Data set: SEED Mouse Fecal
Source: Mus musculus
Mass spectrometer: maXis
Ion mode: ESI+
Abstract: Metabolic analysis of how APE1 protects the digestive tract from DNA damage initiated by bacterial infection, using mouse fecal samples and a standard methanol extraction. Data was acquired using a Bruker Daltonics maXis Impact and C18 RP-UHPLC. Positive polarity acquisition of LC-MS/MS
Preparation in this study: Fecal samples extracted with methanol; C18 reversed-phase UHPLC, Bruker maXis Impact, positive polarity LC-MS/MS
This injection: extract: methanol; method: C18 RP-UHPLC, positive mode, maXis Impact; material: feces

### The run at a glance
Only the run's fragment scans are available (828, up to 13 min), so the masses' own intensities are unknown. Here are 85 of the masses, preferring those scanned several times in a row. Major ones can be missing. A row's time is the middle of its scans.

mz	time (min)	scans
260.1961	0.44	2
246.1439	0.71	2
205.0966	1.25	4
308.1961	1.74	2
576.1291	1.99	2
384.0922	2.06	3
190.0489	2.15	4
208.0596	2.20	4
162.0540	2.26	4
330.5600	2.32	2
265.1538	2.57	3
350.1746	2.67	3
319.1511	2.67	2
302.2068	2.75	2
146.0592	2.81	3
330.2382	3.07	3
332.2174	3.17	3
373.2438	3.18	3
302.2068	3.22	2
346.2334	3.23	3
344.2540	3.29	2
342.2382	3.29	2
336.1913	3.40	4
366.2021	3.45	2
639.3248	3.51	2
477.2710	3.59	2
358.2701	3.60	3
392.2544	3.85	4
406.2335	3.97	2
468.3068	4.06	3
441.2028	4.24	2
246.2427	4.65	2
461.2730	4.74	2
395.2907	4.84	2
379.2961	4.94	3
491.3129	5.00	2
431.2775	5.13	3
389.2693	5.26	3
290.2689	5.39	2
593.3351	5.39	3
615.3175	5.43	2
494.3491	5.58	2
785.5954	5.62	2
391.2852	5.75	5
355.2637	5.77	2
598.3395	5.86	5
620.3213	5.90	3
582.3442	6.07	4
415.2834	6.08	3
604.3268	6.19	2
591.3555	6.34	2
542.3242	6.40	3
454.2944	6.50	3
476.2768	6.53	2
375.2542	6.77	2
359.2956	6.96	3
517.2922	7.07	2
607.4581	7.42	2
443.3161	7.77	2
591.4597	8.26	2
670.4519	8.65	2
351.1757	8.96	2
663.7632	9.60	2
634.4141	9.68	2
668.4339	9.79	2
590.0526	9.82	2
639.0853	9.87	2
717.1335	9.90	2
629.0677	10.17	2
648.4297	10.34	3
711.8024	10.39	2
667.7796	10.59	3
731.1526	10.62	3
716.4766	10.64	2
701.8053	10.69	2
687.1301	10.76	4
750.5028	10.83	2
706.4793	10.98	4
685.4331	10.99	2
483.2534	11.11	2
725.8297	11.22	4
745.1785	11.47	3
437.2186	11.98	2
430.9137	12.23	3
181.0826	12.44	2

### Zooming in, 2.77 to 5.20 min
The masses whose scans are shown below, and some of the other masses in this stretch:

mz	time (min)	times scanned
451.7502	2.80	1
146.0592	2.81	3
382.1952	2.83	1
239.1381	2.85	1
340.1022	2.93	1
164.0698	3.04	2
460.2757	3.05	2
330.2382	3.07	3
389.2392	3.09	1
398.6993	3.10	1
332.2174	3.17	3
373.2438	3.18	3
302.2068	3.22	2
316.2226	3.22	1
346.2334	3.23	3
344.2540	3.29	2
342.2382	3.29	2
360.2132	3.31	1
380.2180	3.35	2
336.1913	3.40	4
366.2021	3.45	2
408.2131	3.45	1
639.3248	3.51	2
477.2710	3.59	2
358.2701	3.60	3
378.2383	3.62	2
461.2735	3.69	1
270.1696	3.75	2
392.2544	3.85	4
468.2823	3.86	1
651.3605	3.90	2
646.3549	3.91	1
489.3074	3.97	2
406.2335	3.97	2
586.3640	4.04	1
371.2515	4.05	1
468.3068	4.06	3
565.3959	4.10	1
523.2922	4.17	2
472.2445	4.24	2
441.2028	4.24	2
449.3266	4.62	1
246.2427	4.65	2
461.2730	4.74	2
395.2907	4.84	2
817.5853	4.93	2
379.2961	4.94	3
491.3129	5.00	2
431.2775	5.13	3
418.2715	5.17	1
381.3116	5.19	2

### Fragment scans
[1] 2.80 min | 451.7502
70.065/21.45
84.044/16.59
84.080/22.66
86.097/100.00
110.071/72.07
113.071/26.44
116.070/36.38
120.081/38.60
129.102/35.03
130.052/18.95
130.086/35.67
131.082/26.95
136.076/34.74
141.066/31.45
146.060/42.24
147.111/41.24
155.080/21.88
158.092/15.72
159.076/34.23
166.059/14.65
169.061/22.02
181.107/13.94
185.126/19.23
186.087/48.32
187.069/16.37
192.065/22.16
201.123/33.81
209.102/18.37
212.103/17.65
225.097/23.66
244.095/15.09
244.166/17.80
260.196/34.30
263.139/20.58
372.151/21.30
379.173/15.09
Fragments with one fitting formula: 120.081 C8H10N+, 116.070 C5H10NO2+, 86.097 C5H12N+, 84.080 C5H10N+, 70.065 C4H8N+. Often a marker: 120.081 (phenylalanine immonium), 86.097 (leucine or isoleucine immonium), 84.080 (lysine or pipecolate immonium); isomers are possible. Formula: undetermined. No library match.

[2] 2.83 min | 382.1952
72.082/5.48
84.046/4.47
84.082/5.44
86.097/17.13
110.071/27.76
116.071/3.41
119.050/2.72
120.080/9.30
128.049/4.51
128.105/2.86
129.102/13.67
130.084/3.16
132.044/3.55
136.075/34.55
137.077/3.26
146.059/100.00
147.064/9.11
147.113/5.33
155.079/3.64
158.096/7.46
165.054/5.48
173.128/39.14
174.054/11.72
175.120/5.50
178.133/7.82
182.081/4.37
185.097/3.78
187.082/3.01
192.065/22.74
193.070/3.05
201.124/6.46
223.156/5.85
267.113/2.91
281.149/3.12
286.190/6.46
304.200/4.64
Likely formula C18H27N3O6 ([M+H]+, ion C18H28N3O6+).
Peak assignments:
304.200: C17H26N3O2+ (loss of CH2O4)
286.190: C17H24N3O+ (loss of CH4O5)
201.124: C9H17N2O3+
192.065: C10H10NO3+
182.081: C9H12NO3+
178.133: C10H16N3+
174.054: C10H8NO2+
173.128: C8H17N2O2+
165.054: C9H9O3+
158.096: C11H12N+
147.113: C6H15N2O2+
146.059: C9H8NO+
136.075: C8H10NO+
129.102: C6H13N2O+
128.049: C9H6N+
120.080: C8H10N+
110.071: C5H8N3+
86.097: C5H12N+
84.082: C5H10N+
72.082: C4H10N+

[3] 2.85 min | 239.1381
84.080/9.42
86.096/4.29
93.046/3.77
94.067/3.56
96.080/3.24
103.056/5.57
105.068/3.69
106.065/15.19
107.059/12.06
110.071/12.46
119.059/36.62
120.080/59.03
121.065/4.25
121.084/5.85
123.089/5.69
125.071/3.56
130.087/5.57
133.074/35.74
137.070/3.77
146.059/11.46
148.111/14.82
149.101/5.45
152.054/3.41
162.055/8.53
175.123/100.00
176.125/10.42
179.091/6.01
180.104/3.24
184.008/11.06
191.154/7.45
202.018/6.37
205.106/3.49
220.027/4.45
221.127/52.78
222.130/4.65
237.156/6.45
Likely formula C12H18N2O3 ([M+H]+, ion C12H19N2O3+). Likely class: Carboxylic acids and derivatives.
Peak assignments:
221.127: C12H17N2O2+ (loss of H2O)
175.123: C11H15N2+ (loss of CH2O2 + H2O)
162.055: C9H8NO2+
148.111: C10H14N+ (loss of C2H5NO3)
146.059: C9H8NO+
133.074: C8H9N2+
130.087: C6H12NO2+
120.080: C8H10N+
119.059: C7H7N2+
107.059: C6H7N2+
106.065: C7H8N+
103.056: C8H7+
86.096: C5H12N+
84.080: C5H10N+

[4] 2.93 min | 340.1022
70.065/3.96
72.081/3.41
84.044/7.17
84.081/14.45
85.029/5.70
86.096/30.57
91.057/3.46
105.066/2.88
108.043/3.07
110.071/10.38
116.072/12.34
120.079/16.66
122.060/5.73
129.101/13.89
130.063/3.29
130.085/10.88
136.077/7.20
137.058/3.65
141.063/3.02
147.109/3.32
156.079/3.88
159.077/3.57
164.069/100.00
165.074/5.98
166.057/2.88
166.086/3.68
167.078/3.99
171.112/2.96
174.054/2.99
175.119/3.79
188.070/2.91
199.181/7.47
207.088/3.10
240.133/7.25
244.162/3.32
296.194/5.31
Likely formula C15H17NO8 ([M+H]+, ion C15H18NO8+). Likely class: Organooxygen compounds.
Peak assignments:
164.069: C9H10NO2+
130.085: C6H12NO2+
122.060: C7H8NO+
120.079: C8H10N+
116.072: C5H10NO2+
86.096: C5H12N+
85.029: C4H5O2+
84.081: C5H10N+
84.044: C4H6NO+

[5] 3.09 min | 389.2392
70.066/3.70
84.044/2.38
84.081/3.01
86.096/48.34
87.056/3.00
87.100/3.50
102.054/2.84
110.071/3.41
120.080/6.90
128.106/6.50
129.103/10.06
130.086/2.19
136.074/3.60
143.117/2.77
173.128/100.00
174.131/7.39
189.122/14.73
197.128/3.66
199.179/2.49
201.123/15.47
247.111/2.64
Likely formula C17H32N4O6 ([M+H]+, ion C17H33N4O6+). Likely class: Polypeptides.
Peak assignments:
201.123: C9H17N2O3+
189.122: C8H17N2O3+
173.128: C8H17N2O2+
129.103: C6H13N2O+
128.106: C7H14NO+
120.080: C8H10N+
86.096: C5H12N+
Chance of each structure for C17H32N4O6 [M+H]+:
CC(C)CC(NC(=O)C(N)CO)C(=O)NC(CC(C)C)C(=O)NCC(=O)O (in silico) (0.12)
CCC(C)C(NC(=O)C(N)CO)C(=O)NC(CC(C)C)C(=O)NCC(=O)O (in silico) (0.03)
none of these (0.85)

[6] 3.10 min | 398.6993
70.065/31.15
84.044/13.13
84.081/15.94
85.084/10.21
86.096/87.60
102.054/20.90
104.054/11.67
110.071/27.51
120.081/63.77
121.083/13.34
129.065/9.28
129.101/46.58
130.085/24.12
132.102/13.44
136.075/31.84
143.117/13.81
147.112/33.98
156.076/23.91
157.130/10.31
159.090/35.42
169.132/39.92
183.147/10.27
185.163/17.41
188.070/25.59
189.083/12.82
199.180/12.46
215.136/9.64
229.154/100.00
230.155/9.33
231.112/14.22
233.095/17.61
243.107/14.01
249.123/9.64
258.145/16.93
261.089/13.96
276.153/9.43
Fragments with one fitting formula: 120.081 C8H10N+, 102.054 C4H8NO2+, 86.096 C5H12N+, 84.081 C5H10N+, 70.065 C4H8N+. Often a marker: 120.081 (phenylalanine immonium), 86.096 (leucine or isoleucine immonium), 84.081 (lysine or pipecolate immonium); isomers are possible. Formula: undetermined. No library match.

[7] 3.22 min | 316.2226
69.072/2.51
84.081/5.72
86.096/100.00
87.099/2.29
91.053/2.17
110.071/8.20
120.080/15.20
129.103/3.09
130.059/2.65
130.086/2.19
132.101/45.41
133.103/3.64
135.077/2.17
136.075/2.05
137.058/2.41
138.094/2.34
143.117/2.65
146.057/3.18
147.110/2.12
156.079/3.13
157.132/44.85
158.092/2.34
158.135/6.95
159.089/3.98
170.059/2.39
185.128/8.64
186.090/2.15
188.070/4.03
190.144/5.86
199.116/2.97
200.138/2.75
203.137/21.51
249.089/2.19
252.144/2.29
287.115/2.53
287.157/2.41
Likely formula C15H29N3O4 ([M+H]+, ion C15H30N3O4+).
Peak assignments:
203.137: C9H19N2O3+
190.144: C9H20NO3+
185.128: C9H17N2O2+
157.132: C8H17N2O+
132.101: C6H14NO2+
120.080: C8H10N+
110.071: C5H8N3+
86.096: C5H12N+
84.081: C5H10N+
Chance of each structure for C15H29N3O4 [M+H]+:
Leu-Ala-Leu, CC(C)CC(N)C(=O)NC(C)C(=O)NC(CC(C)C)C(=O)O (0.13)
none of these (0.87)

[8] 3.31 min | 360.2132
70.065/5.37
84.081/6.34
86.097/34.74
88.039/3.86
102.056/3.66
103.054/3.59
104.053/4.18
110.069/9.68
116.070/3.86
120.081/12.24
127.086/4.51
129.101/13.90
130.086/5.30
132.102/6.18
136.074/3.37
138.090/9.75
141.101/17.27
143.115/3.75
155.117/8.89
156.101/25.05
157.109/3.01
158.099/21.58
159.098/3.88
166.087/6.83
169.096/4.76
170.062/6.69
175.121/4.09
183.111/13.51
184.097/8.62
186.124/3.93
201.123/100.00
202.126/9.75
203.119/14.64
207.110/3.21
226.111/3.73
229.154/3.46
Likely formula C16H29N3O6 ([M+H]+, ion C16H30N3O6+). Likely class: Polypeptides.
Peak assignments:
201.123: C9H17N2O3+
184.097: C9H14NO3+
183.111: C9H15N2O2+
169.096: C8H13N2O2+
166.087: C9H12NO2+
156.101: C8H14NO2+
155.117: C8H15N2O+
141.101: C7H13N2O+
138.090: C8H12NO+
132.102: C6H14NO2+
130.086: C6H12NO2+
129.101: C6H13N2O+
127.086: C6H11N2O+
120.081: C8H10N+
110.069: C5H8N3+
86.097: C5H12N+
84.081: C5H10N+
70.065: C4H8N+

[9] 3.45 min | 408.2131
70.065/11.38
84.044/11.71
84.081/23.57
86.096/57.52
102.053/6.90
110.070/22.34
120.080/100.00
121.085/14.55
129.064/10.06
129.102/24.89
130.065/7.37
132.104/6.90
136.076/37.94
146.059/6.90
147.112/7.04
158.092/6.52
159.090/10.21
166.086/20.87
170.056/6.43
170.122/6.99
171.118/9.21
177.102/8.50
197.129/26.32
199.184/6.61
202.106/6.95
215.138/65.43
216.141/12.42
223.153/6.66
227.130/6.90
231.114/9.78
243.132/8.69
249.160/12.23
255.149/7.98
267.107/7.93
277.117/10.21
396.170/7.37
[M+H]+ of C20H29N3O6; a weak lead is Glu-Leu-Phe, CC(C)CC(NC(=O)C(N)CCC(=O)O)C(=O)NC(Cc1ccccc1)C(=O)O or something close to it. Likely class: Polypeptides.
Peak assignments:
277.117: C14H17N2O4+
255.149: C16H19N2O+
249.160: C14H21N2O2+
243.132: C11H19N2O4+
231.114: C13H15N2O2+
223.153: C10H23O5+
215.138: C10H19N2O3+
202.106: C9H16NO4+
197.129: C10H17N2O2+
177.102: C10H13N2O+
171.118: C13H15+
170.056: C6H8N3O3+
166.086: C9H12NO2+
159.090: C10H11N2+
158.092: C6H12N3O2+
147.112: C6H15N2O2+
146.059: C9H8NO+
136.076: C8H10NO+
130.065: C9H8N+
129.102: C6H13N2O+
129.064: C5H9N2O2+
120.080: C8H10N+
110.070: C5H8N3+
102.053: C4H8NO2+
86.096: C5H12N+
84.081: C5H10N+
84.044: C4H6NO+
70.065: C4H8N+

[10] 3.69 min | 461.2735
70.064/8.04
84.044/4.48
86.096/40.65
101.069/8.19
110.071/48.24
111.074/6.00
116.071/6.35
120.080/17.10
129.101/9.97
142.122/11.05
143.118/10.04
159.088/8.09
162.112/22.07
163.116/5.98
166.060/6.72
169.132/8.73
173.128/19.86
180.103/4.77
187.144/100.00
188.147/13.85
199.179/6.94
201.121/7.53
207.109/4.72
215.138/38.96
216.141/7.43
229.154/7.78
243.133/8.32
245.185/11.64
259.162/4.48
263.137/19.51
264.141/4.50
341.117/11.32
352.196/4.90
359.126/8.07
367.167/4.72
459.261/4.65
Fragments with one fitting formula: 116.071 C5H10NO2+, 101.069 C4H9N2O+, 86.096 C5H12N+, 70.064 C4H8N+. Often a marker: 86.096 (leucine or isoleucine immonium); isomers are possible. Formula: undetermined. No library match.

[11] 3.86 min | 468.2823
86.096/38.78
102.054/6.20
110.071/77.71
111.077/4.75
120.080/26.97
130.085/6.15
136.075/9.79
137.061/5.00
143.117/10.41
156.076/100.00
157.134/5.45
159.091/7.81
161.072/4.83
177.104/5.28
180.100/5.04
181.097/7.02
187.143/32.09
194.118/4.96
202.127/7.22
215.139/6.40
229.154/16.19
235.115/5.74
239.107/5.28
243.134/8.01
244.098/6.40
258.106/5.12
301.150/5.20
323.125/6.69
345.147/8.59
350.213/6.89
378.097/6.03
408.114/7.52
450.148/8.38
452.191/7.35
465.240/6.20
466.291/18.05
Fragments with one fitting formula: 102.054 C4H8NO2+, 86.096 C5H12N+. Often a marker: 86.096 (leucine or isoleucine immonium); isomers are possible. Formula: undetermined. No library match.

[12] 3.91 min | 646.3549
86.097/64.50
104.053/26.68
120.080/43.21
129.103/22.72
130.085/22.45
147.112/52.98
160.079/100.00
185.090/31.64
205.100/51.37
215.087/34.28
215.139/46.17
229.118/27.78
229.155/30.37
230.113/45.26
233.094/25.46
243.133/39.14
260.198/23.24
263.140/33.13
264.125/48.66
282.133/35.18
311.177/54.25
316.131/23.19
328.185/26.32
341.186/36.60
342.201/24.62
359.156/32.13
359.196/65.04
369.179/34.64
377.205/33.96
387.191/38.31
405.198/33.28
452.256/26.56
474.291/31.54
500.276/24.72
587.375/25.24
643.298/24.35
Fragments with one fitting formula: 86.097 C5H12N+. Often a marker: 86.097 (leucine or isoleucine immonium); isomers are possible. Formula: undetermined. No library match.

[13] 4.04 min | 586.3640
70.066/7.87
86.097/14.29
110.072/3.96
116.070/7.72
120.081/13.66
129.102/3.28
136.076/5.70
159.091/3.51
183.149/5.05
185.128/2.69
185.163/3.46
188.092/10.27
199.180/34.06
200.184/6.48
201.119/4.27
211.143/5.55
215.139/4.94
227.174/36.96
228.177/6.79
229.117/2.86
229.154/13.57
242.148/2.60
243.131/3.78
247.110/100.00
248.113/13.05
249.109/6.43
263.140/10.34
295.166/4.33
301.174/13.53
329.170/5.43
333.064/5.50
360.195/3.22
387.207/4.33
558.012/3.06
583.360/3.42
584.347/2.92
Fragments with one fitting formula: 116.070 C5H10NO2+, 86.097 C5H12N+, 70.066 C4H8N+. Formula: undetermined. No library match.

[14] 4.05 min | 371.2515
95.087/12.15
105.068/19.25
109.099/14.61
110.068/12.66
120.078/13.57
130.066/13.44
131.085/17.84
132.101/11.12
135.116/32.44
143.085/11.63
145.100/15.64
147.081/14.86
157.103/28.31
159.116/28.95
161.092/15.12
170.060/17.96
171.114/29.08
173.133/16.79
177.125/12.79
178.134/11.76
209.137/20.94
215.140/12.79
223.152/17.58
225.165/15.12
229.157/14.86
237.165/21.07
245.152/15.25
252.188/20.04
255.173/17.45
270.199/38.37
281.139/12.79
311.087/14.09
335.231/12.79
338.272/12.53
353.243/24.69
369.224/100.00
Ion formula probably C19H35N2O5+. Another ion of the same compound would help confirm this.
Peak assignments:
353.243: C19H33N2O4+ (loss of H2O)
335.231: C19H31N2O3+ (loss of 2 H2O)
255.173: C18H23O+
245.152: C16H21O2+
237.165: C18H21+
225.165: C17H21+
223.152: C10H23O5+
215.140: C10H19N2O3+
209.137: C9H21O5+
177.125: C7H17N2O3+
173.133: C13H17+
171.114: C8H15N2O2+
170.060: C11H8NO+
161.092: C6H13N2O3+
159.116: C12H15+
157.103: C12H13+
147.081: C10H11O+
145.100: C11H13+
143.085: C11H11+
135.116: C10H15+
132.101: C6H14NO2+
131.085: C10H11+
130.066: C9H8N+
109.099: C8H13+
105.068: C8H9+

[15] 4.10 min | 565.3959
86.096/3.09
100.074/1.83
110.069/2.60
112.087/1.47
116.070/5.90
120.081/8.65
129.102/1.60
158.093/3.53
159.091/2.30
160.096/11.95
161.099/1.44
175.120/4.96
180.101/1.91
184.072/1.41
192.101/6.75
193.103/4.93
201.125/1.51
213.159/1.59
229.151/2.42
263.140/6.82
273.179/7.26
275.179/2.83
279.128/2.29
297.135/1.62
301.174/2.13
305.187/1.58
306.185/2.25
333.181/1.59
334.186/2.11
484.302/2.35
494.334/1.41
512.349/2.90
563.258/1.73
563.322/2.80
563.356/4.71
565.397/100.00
Fragments with one fitting formula: 120.081 C8H10N+, 116.070 C5H10NO2+, 86.096 C5H12N+. Often a marker: 120.081 (phenylalanine immonium); isomers are possible. Formula: undetermined. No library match.

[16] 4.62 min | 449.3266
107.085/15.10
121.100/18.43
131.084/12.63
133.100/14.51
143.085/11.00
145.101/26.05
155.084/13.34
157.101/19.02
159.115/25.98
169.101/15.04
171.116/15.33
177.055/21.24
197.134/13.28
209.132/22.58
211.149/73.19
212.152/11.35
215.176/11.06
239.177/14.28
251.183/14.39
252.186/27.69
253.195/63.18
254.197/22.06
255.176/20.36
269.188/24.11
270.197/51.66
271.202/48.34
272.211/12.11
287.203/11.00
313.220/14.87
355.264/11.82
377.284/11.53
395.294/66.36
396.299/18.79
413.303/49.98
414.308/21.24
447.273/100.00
The ion is C27H45O5+. Likely class: Steroids and steroid derivatives.
Peak assignments:
413.303: C27H41O3+ (loss of 2 H2O)
395.294: C27H39O2+ (loss of 3 H2O)
377.284: C27H37O+
355.264: C24H35O2+
287.203: C19H27O2+
271.202: C19H27O+
251.183: C12H27O5+
239.177: C18H23+
211.149: C16H19+
209.132: C16H17+
197.134: C15H17+
177.055: C10H9O3+
171.116: C13H15+
169.101: C13H13+
159.115: C12H15+
157.101: C12H13+
155.084: C12H11+
145.101: C11H13+
143.085: C11H11+
133.100: C10H13+
131.084: C10H11+
121.100: C9H13+
107.085: C8H11+
Chance of each structure for C27H46O6 [M+H-H2O]+:
CC(CCCC(C)C1C(O)CC2C3C(O)CC4CC(O)CCC4(C)C3CC(O)C21C)C(=O)O (0.26)
CC(CCC(O)C(C)C1C(O)CC2C3C(O)CC4CC(O)CCC4(C)C3CCC21C)C(=O)O (0.05)
none of these (0.69)

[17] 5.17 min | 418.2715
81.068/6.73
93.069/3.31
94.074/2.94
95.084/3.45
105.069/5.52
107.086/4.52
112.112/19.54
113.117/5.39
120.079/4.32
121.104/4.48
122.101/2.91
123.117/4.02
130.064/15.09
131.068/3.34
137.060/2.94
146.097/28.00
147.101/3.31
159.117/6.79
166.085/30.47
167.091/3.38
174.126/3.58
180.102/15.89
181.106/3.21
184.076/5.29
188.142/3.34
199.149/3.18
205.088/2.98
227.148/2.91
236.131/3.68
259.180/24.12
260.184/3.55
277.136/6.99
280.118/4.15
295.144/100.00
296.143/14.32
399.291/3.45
Fragments with one fitting formula: 146.097 C10H12N+, 112.112 C7H14N+. Formula: undetermined. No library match.

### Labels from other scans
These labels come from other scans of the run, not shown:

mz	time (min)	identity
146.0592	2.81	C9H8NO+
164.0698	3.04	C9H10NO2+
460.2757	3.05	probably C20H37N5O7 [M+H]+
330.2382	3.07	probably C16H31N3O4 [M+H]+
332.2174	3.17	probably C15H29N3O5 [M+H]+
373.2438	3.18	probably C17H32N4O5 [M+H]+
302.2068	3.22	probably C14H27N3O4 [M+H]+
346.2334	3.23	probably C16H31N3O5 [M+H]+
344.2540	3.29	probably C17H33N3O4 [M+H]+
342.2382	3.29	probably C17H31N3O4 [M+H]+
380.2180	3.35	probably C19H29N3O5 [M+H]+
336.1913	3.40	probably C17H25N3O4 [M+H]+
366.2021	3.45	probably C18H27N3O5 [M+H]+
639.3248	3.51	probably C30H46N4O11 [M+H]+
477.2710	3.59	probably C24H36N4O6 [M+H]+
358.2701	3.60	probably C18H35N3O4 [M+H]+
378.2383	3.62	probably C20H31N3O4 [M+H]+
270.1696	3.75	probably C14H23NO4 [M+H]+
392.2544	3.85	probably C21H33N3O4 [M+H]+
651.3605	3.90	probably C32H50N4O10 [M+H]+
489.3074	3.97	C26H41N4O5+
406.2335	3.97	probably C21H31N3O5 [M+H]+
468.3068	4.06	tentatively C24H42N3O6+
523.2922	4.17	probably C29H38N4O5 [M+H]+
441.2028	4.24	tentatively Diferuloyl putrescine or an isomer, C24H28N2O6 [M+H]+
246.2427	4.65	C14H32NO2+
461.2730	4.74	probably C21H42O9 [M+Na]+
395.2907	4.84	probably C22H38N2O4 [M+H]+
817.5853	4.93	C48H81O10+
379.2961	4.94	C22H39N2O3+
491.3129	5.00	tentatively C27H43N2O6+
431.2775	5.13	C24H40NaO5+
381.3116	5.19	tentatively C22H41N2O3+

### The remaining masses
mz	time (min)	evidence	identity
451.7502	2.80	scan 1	unknown
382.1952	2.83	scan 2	probably C18H27N3O6 [M+H]+
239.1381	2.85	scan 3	probably C12H18N2O3 [M+H]+
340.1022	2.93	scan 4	probably C15H17NO8 [M+H]+
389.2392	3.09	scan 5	probably C17H32N4O6 [M+H]+
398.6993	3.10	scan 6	unknown
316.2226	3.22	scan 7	probably C15H29N3O4 [M+H]+
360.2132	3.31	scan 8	probably C16H29N3O6 [M+H]+
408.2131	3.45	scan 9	tentatively Glu-Leu-Phe or an isomer, C20H29N3O6 [M+H]+
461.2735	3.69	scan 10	unknown
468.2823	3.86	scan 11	unknown
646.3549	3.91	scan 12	unknown
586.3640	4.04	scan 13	unknown
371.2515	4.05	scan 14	tentatively C19H35N2O5+
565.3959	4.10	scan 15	unknown
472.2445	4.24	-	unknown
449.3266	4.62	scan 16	C27H45O5+
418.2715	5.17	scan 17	unknown